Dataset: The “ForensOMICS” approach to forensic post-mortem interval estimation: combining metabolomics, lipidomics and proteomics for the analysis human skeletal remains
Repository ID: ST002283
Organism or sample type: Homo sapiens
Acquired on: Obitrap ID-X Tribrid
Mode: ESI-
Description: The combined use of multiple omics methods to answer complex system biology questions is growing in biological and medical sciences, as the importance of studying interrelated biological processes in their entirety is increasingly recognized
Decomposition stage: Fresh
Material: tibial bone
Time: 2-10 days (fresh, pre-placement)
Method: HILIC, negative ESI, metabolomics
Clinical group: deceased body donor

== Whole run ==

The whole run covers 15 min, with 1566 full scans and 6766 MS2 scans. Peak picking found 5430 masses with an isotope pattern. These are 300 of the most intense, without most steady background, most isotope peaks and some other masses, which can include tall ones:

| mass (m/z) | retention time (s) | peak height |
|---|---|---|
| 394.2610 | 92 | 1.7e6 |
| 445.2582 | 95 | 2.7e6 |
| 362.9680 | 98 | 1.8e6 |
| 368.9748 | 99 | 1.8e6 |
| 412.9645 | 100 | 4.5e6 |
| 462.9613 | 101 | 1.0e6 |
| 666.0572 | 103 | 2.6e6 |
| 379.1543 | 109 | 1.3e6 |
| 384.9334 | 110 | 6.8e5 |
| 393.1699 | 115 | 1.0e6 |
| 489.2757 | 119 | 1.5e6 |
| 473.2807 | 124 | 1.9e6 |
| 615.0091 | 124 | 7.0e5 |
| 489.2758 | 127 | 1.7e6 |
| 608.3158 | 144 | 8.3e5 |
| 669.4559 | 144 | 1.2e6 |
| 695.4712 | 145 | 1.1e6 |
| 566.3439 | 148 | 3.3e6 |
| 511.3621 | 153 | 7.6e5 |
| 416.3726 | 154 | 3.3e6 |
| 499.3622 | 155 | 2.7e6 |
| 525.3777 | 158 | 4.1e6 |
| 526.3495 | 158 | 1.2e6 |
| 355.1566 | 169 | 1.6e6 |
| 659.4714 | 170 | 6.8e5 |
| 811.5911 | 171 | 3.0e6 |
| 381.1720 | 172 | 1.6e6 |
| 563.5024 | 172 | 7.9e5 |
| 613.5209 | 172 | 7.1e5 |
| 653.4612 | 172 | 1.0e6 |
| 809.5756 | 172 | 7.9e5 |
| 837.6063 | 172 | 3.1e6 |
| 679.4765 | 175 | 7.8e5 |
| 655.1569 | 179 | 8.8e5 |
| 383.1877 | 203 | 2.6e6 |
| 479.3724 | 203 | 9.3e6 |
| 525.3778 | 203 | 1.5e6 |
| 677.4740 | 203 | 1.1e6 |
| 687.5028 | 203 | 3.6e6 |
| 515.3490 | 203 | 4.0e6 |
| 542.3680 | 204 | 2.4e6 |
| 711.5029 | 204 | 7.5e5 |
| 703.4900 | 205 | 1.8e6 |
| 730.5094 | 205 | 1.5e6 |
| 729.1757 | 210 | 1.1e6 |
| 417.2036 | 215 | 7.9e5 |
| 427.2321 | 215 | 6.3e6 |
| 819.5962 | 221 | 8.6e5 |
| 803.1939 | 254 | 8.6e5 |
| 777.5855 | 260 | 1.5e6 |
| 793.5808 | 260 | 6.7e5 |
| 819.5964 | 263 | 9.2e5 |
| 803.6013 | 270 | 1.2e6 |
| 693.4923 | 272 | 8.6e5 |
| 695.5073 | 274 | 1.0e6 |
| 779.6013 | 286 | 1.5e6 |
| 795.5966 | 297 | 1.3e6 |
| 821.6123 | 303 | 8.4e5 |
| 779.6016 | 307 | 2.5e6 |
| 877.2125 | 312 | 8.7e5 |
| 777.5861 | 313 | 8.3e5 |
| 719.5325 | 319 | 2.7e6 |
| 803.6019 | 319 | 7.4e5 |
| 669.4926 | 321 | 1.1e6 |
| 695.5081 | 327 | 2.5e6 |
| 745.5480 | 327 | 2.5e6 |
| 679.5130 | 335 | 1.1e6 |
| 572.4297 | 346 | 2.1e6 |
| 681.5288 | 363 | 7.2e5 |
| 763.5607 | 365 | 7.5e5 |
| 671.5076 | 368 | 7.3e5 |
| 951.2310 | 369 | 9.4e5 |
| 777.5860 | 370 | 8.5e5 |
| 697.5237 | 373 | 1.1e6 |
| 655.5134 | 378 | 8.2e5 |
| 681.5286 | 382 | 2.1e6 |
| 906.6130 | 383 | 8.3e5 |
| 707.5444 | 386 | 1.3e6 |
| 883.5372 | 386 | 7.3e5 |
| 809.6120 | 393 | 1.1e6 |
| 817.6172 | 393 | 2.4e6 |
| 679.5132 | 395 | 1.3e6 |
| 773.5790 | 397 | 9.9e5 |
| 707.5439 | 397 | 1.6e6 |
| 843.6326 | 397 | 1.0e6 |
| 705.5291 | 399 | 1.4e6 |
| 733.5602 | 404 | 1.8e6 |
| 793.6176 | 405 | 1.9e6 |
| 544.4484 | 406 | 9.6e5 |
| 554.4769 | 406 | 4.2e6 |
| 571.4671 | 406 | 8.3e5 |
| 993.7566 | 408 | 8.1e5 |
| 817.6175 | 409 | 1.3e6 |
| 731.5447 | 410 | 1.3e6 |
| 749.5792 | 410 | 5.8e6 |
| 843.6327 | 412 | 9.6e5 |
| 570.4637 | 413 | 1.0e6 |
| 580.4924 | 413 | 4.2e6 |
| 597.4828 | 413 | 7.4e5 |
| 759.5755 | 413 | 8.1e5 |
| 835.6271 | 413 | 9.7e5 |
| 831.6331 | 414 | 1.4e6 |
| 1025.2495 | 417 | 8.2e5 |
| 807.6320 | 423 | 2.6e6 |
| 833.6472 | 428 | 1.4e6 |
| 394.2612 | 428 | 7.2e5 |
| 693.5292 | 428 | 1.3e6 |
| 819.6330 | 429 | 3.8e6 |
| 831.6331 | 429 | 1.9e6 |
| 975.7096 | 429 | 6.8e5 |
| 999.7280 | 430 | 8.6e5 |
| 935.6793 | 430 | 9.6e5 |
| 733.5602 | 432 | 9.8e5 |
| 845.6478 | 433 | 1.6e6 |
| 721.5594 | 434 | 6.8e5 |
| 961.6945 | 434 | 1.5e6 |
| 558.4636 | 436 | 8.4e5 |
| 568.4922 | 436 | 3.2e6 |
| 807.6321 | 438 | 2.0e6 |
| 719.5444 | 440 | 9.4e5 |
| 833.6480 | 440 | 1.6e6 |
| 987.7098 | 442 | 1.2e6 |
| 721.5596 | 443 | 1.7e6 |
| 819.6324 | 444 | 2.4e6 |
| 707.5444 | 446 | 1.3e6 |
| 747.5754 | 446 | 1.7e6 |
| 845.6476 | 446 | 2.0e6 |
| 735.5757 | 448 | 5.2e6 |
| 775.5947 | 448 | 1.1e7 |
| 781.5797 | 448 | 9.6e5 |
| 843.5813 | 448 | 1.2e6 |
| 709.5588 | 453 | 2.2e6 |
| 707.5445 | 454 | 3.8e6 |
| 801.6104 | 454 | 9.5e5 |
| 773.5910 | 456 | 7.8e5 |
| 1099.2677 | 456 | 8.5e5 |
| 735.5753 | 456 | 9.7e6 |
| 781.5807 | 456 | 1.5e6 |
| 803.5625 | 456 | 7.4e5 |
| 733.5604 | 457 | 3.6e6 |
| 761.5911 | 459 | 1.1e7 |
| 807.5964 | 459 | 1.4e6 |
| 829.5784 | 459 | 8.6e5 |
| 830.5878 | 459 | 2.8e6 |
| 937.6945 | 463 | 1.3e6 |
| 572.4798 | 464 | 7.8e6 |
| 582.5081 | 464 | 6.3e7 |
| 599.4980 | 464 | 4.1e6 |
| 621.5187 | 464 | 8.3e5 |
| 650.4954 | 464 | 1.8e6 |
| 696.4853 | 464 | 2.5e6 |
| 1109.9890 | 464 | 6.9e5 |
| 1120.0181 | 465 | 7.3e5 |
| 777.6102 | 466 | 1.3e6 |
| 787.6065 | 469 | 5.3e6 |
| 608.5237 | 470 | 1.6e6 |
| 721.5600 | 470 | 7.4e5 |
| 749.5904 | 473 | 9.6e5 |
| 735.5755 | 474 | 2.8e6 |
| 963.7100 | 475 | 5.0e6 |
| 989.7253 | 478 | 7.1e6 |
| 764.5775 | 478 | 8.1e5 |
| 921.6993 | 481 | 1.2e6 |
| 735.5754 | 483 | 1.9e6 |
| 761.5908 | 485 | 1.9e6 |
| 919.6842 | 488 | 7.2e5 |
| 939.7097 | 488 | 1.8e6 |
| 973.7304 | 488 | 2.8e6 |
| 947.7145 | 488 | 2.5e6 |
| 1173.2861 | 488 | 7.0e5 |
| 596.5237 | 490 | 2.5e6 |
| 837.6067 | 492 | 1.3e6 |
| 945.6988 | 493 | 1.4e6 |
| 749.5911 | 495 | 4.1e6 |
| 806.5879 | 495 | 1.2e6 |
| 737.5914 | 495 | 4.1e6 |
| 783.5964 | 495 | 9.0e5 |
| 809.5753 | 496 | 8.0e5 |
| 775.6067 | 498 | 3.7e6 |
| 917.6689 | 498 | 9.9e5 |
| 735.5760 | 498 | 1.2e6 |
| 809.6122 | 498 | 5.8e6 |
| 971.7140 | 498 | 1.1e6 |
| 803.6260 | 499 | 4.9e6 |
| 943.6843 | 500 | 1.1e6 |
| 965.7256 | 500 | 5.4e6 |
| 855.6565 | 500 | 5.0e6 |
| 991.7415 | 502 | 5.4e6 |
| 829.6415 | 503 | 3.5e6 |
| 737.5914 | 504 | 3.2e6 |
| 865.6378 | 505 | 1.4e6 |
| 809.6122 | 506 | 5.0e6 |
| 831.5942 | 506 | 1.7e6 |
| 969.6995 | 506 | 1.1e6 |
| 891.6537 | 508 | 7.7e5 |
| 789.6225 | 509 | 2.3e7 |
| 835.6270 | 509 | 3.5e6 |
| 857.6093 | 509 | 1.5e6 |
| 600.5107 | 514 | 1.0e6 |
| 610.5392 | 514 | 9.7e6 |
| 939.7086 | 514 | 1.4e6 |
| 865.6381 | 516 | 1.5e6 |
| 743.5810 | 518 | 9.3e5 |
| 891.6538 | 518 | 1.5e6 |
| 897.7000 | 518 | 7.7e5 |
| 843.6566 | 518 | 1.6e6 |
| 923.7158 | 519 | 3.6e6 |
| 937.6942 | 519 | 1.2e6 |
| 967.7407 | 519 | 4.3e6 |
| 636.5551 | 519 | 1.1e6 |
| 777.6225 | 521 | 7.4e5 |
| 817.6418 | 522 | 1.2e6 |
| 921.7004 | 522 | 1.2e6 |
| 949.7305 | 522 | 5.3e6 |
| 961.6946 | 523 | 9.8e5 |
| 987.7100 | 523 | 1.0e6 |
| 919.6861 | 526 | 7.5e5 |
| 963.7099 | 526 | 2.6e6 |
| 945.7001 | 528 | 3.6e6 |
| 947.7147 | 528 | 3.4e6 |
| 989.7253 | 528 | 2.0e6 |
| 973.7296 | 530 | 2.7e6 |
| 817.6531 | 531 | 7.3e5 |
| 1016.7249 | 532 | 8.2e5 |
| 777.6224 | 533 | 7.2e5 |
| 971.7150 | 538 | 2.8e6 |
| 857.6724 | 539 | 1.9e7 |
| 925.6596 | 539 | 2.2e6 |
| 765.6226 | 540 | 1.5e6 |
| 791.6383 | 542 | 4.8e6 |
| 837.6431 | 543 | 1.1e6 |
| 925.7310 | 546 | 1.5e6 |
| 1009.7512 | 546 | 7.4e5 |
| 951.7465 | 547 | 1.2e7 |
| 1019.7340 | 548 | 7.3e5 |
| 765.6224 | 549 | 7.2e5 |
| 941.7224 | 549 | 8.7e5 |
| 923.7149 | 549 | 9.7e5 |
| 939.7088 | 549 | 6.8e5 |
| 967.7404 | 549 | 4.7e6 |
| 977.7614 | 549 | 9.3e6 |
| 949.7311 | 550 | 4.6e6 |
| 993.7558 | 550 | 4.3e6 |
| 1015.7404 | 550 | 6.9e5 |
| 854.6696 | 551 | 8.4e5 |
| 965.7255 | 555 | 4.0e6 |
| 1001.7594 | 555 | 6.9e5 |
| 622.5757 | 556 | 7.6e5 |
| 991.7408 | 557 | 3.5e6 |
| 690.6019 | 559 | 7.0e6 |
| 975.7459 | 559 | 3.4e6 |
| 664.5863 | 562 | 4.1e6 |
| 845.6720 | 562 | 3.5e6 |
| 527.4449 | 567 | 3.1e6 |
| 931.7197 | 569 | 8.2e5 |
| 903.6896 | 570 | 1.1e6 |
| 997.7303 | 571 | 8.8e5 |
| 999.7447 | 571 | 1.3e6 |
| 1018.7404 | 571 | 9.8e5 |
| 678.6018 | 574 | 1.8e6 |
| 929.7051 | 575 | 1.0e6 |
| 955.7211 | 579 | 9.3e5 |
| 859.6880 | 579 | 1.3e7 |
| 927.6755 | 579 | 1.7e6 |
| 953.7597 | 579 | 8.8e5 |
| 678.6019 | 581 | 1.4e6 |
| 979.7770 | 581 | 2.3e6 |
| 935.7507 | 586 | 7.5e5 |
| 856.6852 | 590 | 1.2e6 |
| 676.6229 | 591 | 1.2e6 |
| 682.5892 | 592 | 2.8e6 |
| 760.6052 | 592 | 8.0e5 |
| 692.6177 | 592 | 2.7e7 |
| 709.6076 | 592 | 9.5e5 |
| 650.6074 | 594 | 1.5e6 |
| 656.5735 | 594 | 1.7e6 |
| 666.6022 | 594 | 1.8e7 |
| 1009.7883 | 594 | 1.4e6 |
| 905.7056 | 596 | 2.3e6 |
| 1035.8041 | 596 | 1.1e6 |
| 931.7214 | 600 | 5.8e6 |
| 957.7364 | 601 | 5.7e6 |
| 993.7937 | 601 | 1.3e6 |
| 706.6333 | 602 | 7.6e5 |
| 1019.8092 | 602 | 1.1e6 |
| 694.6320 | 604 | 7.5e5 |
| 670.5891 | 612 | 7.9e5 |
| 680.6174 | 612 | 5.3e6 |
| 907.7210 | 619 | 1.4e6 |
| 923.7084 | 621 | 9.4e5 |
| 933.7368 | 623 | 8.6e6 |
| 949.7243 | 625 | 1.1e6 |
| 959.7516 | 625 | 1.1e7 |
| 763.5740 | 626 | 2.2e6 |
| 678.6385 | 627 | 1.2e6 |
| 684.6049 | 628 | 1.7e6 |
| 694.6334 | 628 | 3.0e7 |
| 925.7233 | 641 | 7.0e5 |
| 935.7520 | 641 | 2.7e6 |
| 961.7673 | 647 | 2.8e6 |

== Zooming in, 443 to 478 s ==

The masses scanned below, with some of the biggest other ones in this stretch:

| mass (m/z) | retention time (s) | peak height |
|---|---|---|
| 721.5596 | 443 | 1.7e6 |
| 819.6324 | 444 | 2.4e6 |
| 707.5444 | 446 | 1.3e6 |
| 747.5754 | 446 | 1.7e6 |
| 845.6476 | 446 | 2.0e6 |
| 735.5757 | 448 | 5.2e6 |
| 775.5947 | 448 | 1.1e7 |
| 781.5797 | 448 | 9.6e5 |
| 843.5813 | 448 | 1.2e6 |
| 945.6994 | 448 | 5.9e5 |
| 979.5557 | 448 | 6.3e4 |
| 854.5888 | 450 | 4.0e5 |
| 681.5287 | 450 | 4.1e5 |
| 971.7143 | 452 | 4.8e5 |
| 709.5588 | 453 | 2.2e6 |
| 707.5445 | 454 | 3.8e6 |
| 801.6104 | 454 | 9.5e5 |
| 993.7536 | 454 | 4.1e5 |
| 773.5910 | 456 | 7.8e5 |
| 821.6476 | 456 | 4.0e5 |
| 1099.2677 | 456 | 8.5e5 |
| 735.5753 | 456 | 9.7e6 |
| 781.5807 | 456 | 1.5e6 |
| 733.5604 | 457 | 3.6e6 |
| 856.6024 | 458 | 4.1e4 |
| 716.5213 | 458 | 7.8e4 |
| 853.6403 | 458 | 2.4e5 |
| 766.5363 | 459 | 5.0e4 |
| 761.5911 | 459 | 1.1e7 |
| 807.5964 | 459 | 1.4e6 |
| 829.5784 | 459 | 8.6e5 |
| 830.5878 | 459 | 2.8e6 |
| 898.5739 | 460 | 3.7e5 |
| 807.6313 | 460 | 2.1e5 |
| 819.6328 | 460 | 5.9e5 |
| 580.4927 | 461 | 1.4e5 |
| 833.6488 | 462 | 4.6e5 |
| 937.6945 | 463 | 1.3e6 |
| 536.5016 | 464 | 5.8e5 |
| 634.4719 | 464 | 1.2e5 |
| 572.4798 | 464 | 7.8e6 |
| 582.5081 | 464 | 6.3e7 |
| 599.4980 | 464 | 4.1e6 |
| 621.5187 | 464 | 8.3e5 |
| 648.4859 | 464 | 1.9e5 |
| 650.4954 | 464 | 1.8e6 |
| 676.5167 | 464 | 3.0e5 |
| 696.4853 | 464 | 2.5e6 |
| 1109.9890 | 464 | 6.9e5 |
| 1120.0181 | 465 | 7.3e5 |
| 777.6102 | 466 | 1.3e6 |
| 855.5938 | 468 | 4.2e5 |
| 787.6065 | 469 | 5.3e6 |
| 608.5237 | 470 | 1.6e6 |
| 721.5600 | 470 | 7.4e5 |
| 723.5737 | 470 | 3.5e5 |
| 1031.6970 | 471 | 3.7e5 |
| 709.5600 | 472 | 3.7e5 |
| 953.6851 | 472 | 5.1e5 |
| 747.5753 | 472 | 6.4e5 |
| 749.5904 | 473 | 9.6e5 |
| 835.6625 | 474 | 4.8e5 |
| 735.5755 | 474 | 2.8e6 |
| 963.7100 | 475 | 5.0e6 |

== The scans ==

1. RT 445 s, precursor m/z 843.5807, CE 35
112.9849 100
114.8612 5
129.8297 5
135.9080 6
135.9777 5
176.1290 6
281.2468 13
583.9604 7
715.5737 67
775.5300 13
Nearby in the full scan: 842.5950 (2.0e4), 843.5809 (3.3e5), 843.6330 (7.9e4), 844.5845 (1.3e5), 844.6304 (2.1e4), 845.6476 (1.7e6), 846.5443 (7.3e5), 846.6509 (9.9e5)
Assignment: The ion is C43H85N2NaO10P-. This ion alone may not settle the call.

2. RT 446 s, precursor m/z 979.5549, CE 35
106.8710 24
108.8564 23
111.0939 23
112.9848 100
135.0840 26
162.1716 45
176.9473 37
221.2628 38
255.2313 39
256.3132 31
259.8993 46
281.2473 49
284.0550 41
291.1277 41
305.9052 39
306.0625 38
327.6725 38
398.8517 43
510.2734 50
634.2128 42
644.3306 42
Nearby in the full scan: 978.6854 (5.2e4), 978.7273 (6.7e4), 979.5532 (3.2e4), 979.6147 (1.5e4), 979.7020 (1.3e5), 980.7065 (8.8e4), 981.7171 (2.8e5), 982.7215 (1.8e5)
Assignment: Unknown. The spectrum may be mixed.

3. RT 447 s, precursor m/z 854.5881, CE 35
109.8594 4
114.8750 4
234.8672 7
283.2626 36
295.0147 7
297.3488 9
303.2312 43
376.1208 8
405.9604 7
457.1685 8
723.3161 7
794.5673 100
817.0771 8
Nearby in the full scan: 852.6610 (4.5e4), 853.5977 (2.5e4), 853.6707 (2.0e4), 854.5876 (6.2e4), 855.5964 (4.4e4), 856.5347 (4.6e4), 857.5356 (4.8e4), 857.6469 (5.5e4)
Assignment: Fragments are those of a phosphatidylcholine. Mass fits PC 18:0_20:4, C46H84NO8P, as [M+HCOO]-.

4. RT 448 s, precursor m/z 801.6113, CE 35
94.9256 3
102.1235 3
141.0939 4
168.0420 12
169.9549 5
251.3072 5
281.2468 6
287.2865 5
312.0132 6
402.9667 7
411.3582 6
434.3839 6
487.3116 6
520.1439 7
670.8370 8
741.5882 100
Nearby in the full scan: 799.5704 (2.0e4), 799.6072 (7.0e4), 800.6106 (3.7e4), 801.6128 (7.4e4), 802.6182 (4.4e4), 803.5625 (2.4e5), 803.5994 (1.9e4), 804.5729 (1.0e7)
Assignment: Lipid: SM 38:2;O2 (C43H85N2O6P, [M+HCOO]-).

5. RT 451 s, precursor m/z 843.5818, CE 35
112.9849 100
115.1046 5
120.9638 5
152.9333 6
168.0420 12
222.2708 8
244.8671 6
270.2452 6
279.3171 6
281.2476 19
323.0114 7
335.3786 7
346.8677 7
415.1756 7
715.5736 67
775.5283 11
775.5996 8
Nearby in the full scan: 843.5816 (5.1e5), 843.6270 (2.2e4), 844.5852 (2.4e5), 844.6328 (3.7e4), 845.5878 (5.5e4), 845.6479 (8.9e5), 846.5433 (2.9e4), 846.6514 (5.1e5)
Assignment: The ion is C43H85N2NaO10P-. This ion alone may not settle the call.

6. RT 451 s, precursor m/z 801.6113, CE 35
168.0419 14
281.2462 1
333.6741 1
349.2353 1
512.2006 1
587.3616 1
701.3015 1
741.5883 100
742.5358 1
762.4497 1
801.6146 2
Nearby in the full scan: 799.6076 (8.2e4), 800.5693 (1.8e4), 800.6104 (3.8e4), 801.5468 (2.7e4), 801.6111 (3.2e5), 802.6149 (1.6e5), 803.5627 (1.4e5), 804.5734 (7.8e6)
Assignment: SM 38:2;O2, C43H85N2O6P, [M+HCOO]-; sphingomyelin by its class-specific fragments. Only the total of carbons and double bonds is known.

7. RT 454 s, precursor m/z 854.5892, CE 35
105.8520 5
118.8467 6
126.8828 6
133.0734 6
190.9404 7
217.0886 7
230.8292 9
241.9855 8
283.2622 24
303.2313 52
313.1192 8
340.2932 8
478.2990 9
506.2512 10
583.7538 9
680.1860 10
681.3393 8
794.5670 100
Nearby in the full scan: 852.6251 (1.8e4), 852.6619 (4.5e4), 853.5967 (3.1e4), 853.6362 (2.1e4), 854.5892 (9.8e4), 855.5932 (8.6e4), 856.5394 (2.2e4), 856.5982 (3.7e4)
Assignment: Fragments are those of a phosphatidylcholine. Mass fits PC 18:0_20:4, C46H84NO8P, as [M+HCOO]-. Double-bond positions are not determined.

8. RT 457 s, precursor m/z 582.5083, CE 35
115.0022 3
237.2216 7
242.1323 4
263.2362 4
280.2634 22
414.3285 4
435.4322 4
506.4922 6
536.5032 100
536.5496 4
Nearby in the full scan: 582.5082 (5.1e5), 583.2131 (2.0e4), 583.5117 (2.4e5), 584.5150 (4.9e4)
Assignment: The ion is C35H68NO5-. Class: Sphingolipids.

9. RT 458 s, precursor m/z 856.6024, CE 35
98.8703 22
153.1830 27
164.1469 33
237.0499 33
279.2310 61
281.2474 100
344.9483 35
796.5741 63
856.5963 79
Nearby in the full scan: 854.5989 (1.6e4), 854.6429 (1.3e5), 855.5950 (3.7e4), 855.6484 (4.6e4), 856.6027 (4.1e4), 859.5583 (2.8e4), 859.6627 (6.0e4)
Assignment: Mass differences fit C2H4O2 to 796.5741. Tentative composition C47H87NO10P-.

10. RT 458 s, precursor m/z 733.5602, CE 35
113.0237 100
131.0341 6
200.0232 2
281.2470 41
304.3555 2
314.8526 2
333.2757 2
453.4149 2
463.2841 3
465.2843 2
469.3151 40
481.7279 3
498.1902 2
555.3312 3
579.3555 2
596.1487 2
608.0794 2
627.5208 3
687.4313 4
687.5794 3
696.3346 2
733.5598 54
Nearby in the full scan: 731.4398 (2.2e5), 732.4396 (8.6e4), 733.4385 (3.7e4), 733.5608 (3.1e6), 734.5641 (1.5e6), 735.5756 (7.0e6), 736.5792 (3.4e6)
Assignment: Likely formula C44H78O8 ([M-H]-, ion C44H77O8-). Class: Glycerolipids.

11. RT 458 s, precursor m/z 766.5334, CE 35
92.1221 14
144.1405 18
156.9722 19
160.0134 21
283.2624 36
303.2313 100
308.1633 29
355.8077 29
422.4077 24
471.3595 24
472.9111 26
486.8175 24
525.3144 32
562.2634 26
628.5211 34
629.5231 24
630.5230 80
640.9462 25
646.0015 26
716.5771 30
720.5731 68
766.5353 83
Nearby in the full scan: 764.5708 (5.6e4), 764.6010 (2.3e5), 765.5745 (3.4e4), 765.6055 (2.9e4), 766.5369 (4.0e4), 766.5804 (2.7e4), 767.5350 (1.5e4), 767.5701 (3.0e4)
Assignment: A weak lead: PE 38:4, C43H78NO8P, [M-H]-. A better scan would help confirm this.

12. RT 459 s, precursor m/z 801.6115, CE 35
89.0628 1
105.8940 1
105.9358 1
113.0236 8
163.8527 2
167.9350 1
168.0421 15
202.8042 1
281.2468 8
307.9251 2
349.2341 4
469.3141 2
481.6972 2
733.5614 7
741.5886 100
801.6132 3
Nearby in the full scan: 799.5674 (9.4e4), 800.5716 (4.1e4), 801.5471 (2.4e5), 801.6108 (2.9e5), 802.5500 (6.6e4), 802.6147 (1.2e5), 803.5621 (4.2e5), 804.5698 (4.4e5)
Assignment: [M+HCOO]- of SM 38:2;O2, C43H85N2O6P (rule-based lipid annotation).

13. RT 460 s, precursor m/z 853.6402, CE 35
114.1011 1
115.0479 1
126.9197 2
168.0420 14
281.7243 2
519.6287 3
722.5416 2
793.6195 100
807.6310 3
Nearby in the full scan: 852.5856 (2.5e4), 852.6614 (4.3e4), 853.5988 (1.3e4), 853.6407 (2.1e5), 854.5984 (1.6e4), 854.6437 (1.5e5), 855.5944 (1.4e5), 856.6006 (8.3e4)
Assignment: The ion is C48H90N2O8P-.

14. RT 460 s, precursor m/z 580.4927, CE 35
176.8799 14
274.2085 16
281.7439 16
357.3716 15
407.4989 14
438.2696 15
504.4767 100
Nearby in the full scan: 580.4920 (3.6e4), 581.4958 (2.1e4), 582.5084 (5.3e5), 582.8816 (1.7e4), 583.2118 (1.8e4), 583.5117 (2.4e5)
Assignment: Tentative composition C35H66NO5-.

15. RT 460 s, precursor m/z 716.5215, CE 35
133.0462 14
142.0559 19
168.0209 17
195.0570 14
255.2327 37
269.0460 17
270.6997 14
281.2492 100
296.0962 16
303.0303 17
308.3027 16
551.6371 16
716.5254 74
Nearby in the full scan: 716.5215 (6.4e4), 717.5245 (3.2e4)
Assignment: Likely formula C39H76NO8P ([M-H]-, ion C39H75NO8P-).

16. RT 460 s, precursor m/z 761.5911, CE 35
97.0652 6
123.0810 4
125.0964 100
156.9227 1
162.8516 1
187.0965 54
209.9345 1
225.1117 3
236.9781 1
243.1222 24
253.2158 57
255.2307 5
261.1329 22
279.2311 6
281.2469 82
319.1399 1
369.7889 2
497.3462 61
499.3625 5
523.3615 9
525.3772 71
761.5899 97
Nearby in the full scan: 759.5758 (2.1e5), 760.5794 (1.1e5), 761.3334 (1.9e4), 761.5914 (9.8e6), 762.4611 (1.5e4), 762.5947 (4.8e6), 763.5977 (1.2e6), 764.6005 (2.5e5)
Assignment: Tentative composition C46H81O8-.

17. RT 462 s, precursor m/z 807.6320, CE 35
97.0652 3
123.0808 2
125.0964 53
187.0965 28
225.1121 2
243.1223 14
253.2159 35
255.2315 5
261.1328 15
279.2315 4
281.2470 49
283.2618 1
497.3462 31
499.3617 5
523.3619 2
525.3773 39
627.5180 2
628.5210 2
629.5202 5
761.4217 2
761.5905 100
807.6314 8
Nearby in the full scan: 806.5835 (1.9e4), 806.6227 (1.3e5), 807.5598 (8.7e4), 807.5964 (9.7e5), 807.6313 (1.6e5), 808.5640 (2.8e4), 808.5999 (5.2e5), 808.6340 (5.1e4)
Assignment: Mass differences fit C2H6O to 761.5905. Tentative composition C47H88N2O6P-. This ion alone may not settle the call. The spectrum may be mixed.

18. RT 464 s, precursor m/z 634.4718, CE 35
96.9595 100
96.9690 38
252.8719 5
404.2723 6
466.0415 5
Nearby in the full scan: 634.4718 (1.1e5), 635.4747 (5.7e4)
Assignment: Tentative composition C34H68NO7S-.
Structure candidates for C34H69NO7S [M-H]-, most likely first:
  CCCCCCCCCCCCCCCC(=O)NC(CO)C(O)C(CCCCCCCCCCCCCC)OS(=O)(=O)O (26%)
  none of these (74%)

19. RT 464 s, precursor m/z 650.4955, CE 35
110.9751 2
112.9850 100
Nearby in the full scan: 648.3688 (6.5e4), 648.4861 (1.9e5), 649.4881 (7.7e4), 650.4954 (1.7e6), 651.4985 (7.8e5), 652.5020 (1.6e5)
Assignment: Comes out with scan 8, and together they fit one molecule, C34H67NO3, as [M+HCOO]- there and [M+HCOO+HCOONa]- here. Without that clue: A weak lead: Cer 34:1;O2, C34H67NO3, [M+CF3COO]-. This ion alone may not settle the call.

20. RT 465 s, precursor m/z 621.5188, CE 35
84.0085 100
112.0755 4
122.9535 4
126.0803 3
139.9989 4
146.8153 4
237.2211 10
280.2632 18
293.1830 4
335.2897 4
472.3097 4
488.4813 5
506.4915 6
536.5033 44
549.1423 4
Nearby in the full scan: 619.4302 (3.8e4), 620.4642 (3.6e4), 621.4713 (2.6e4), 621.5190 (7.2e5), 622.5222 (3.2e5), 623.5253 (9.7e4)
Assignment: Tentative formulas, best first: C37H69N2O5- 0.47.

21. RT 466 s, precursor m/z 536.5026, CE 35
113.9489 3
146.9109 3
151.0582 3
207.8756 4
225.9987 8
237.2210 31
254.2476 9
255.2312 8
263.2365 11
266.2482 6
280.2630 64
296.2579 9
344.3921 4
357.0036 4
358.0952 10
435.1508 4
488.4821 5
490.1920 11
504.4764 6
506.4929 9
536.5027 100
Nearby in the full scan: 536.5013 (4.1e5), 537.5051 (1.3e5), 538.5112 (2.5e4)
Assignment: Appears at about the same time as scan 19, and the two masses fit one molecule, C34H67NO3, as [M+CF3COO]- there and [M-H]- here. C34H67NO3, [M-H]-: Cer 34:1;O2 or an isomer (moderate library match). Class: ceramide.

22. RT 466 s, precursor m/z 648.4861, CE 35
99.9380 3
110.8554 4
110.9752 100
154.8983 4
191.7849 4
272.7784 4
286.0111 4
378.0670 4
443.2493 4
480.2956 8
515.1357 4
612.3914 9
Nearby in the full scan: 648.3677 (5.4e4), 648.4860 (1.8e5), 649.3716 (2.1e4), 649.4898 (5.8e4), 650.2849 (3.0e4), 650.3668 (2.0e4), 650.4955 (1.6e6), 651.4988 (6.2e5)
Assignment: Tentative formulas, best first: C35H72NO5P2- 0.19.

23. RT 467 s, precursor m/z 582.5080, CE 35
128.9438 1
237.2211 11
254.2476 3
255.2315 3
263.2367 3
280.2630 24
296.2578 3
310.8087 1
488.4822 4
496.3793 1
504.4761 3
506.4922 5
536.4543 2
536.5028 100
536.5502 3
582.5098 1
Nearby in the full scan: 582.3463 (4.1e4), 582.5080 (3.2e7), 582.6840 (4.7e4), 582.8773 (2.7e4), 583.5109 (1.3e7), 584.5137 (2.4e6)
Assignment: Comes out with scan 19, and the two masses fit one molecule, C34H67NO3, as [M+CF3COO]- there and [M+HCOO]- here. That would make the ion C35H68NO5-.

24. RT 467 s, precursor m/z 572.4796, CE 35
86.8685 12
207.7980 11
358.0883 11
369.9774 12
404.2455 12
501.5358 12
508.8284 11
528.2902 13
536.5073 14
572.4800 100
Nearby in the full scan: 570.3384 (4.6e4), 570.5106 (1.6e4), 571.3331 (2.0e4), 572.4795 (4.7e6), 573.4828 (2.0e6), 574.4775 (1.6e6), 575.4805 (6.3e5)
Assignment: Appears at about the same time as scan 19, and together they fit one molecule, C34H67NO3, as [M+CF3COO]- there and [M+Cl]- here. So this ion is probably C34H67ClNO3-.

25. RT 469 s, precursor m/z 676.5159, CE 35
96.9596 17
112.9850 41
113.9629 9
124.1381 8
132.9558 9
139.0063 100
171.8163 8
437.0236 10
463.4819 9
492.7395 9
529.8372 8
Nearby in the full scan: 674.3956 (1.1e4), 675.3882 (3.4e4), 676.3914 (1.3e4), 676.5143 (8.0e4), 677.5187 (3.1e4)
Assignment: The ion is C38H71NNaO7-. This ion alone may not settle the call. Much of the strong signal is not assigned to this ion.

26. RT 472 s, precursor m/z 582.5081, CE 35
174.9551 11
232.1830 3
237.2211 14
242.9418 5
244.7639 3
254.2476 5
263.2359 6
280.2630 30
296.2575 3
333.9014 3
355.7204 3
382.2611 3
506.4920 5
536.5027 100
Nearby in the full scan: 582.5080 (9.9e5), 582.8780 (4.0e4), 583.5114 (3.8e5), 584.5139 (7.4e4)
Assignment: Appears at about the same time as scan 19, and together they fit one molecule, C34H67NO3, as [M+CF3COO]- there and [M+HCOO]- here. So this ion is probably C35H68NO5-.

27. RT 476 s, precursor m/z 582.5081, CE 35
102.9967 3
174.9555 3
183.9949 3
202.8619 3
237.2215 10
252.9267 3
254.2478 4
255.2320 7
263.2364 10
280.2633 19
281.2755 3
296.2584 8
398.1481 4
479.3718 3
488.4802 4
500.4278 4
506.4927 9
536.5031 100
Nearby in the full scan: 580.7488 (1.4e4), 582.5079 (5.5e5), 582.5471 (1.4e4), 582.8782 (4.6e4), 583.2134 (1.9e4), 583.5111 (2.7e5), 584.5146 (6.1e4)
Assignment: Comes out with scan 19, and together they fit one molecule, C34H67NO3, as [M+CF3COO]- there and [M+HCOO]- here. That would make the ion C35H68NO5-.

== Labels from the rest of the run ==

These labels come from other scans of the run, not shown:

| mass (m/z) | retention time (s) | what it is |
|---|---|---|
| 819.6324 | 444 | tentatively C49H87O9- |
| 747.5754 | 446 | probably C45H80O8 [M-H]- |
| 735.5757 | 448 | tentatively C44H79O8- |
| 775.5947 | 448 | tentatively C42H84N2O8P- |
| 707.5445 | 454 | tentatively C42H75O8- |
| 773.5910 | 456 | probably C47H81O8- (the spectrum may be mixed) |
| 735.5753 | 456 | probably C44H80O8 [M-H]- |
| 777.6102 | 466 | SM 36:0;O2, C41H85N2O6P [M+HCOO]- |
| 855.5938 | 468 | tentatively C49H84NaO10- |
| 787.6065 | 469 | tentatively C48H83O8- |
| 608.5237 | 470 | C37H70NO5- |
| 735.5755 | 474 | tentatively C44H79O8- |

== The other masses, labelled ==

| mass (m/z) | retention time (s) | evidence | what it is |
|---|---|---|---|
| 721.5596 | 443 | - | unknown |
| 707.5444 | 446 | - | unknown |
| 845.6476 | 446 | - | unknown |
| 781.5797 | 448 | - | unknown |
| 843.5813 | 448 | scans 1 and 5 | probably C43H85N2NaO10P- |
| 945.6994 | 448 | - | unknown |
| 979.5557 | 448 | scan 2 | unknown |
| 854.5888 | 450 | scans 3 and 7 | PC 18:0_20:4, C46H84NO8P [M+HCOO]- |
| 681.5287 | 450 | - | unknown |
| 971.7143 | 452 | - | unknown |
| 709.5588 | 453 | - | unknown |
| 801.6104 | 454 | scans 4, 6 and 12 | SM 38:2;O2, C43H85N2O6P [M+HCOO]- |
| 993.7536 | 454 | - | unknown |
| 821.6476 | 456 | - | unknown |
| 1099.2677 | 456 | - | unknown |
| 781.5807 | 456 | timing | probably [M+HCOO]- of the molecule that gives 735.5753 (C44H80O8) |
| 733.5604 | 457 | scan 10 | probably C44H78O8 [M-H]- |
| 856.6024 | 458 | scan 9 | tentatively C47H87NO10P- |
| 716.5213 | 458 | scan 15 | probably C39H76NO8P [M-H]- |
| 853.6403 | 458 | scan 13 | C48H90N2O8P- |
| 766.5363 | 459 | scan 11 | tentatively PE 38:4, C43H78NO8P [M-H]- |
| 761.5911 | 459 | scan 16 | tentatively C46H81O8-, which with 807.5964 and 829.5784 fits [M-H]- of C46H82O8 |
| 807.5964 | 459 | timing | probably [M+HCOO]- of the molecule that gives 761.5911 (tentatively C46H82O8) |
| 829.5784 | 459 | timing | probably [M-H+HCOONa]- of the molecule that gives 761.5911 (tentatively C46H82O8) |
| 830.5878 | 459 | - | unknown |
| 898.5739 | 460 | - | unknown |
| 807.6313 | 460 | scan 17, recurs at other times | tentatively C47H88N2O6P- (the spectrum may be mixed) (perhaps background, or a peak's tail) |
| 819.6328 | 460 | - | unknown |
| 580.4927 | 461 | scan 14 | tentatively C35H66NO5- |
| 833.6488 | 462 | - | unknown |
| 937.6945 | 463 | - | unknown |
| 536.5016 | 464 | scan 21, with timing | probably [M-H]- of the molecule that gives 650.4954 (tentatively Cer 34:1;O2) |
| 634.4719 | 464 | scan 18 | tentatively C34H68NO7S- |
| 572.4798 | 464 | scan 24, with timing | probably [M+Cl]- of the molecule that gives 650.4954 (tentatively Cer 34:1;O2) |
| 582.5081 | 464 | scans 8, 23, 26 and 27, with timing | probably [M+HCOO]- of the molecule that gives 650.4954 (tentatively Cer 34:1;O2) |
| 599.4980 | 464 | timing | probably [M+NO3]- of the molecule that gives 650.4954 (tentatively Cer 34:1;O2) |
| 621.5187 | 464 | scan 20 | unknown |
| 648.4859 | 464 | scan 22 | unknown |
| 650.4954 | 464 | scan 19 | tentatively Cer 34:1;O2, C34H67NO3 [M+CF3COO]- |
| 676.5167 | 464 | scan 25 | probably C38H71NNaO7- (the spectrum may be mixed) |
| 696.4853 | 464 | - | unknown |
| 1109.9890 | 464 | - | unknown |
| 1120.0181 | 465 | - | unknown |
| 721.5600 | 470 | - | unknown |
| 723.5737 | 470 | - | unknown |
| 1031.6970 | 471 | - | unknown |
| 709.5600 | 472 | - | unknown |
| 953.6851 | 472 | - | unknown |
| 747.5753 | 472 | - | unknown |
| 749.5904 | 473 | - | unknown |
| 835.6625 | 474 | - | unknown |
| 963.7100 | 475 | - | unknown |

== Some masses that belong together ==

- At 456 s, 2 masses probably come from one molecule, C44H80O8: 735.5753 [M-H]- and 781.5807 [M+HCOO]-.
- At 459 s, 3 masses probably come from one molecule, C46H82O8: 761.5911 [M-H]-, 807.5964 [M+HCOO]- and 829.5784 [M-H+HCOONa]-.
- At 464 s, 5 masses probably come from one molecule, tentatively Cer 34:1;O2 (C34H67NO3): 650.4954 [M+CF3COO]-, 536.5016 [M-H]-, 582.5081 [M+HCOO]-, 572.4798 [M+Cl]- and 599.4980 [M+NO3]-.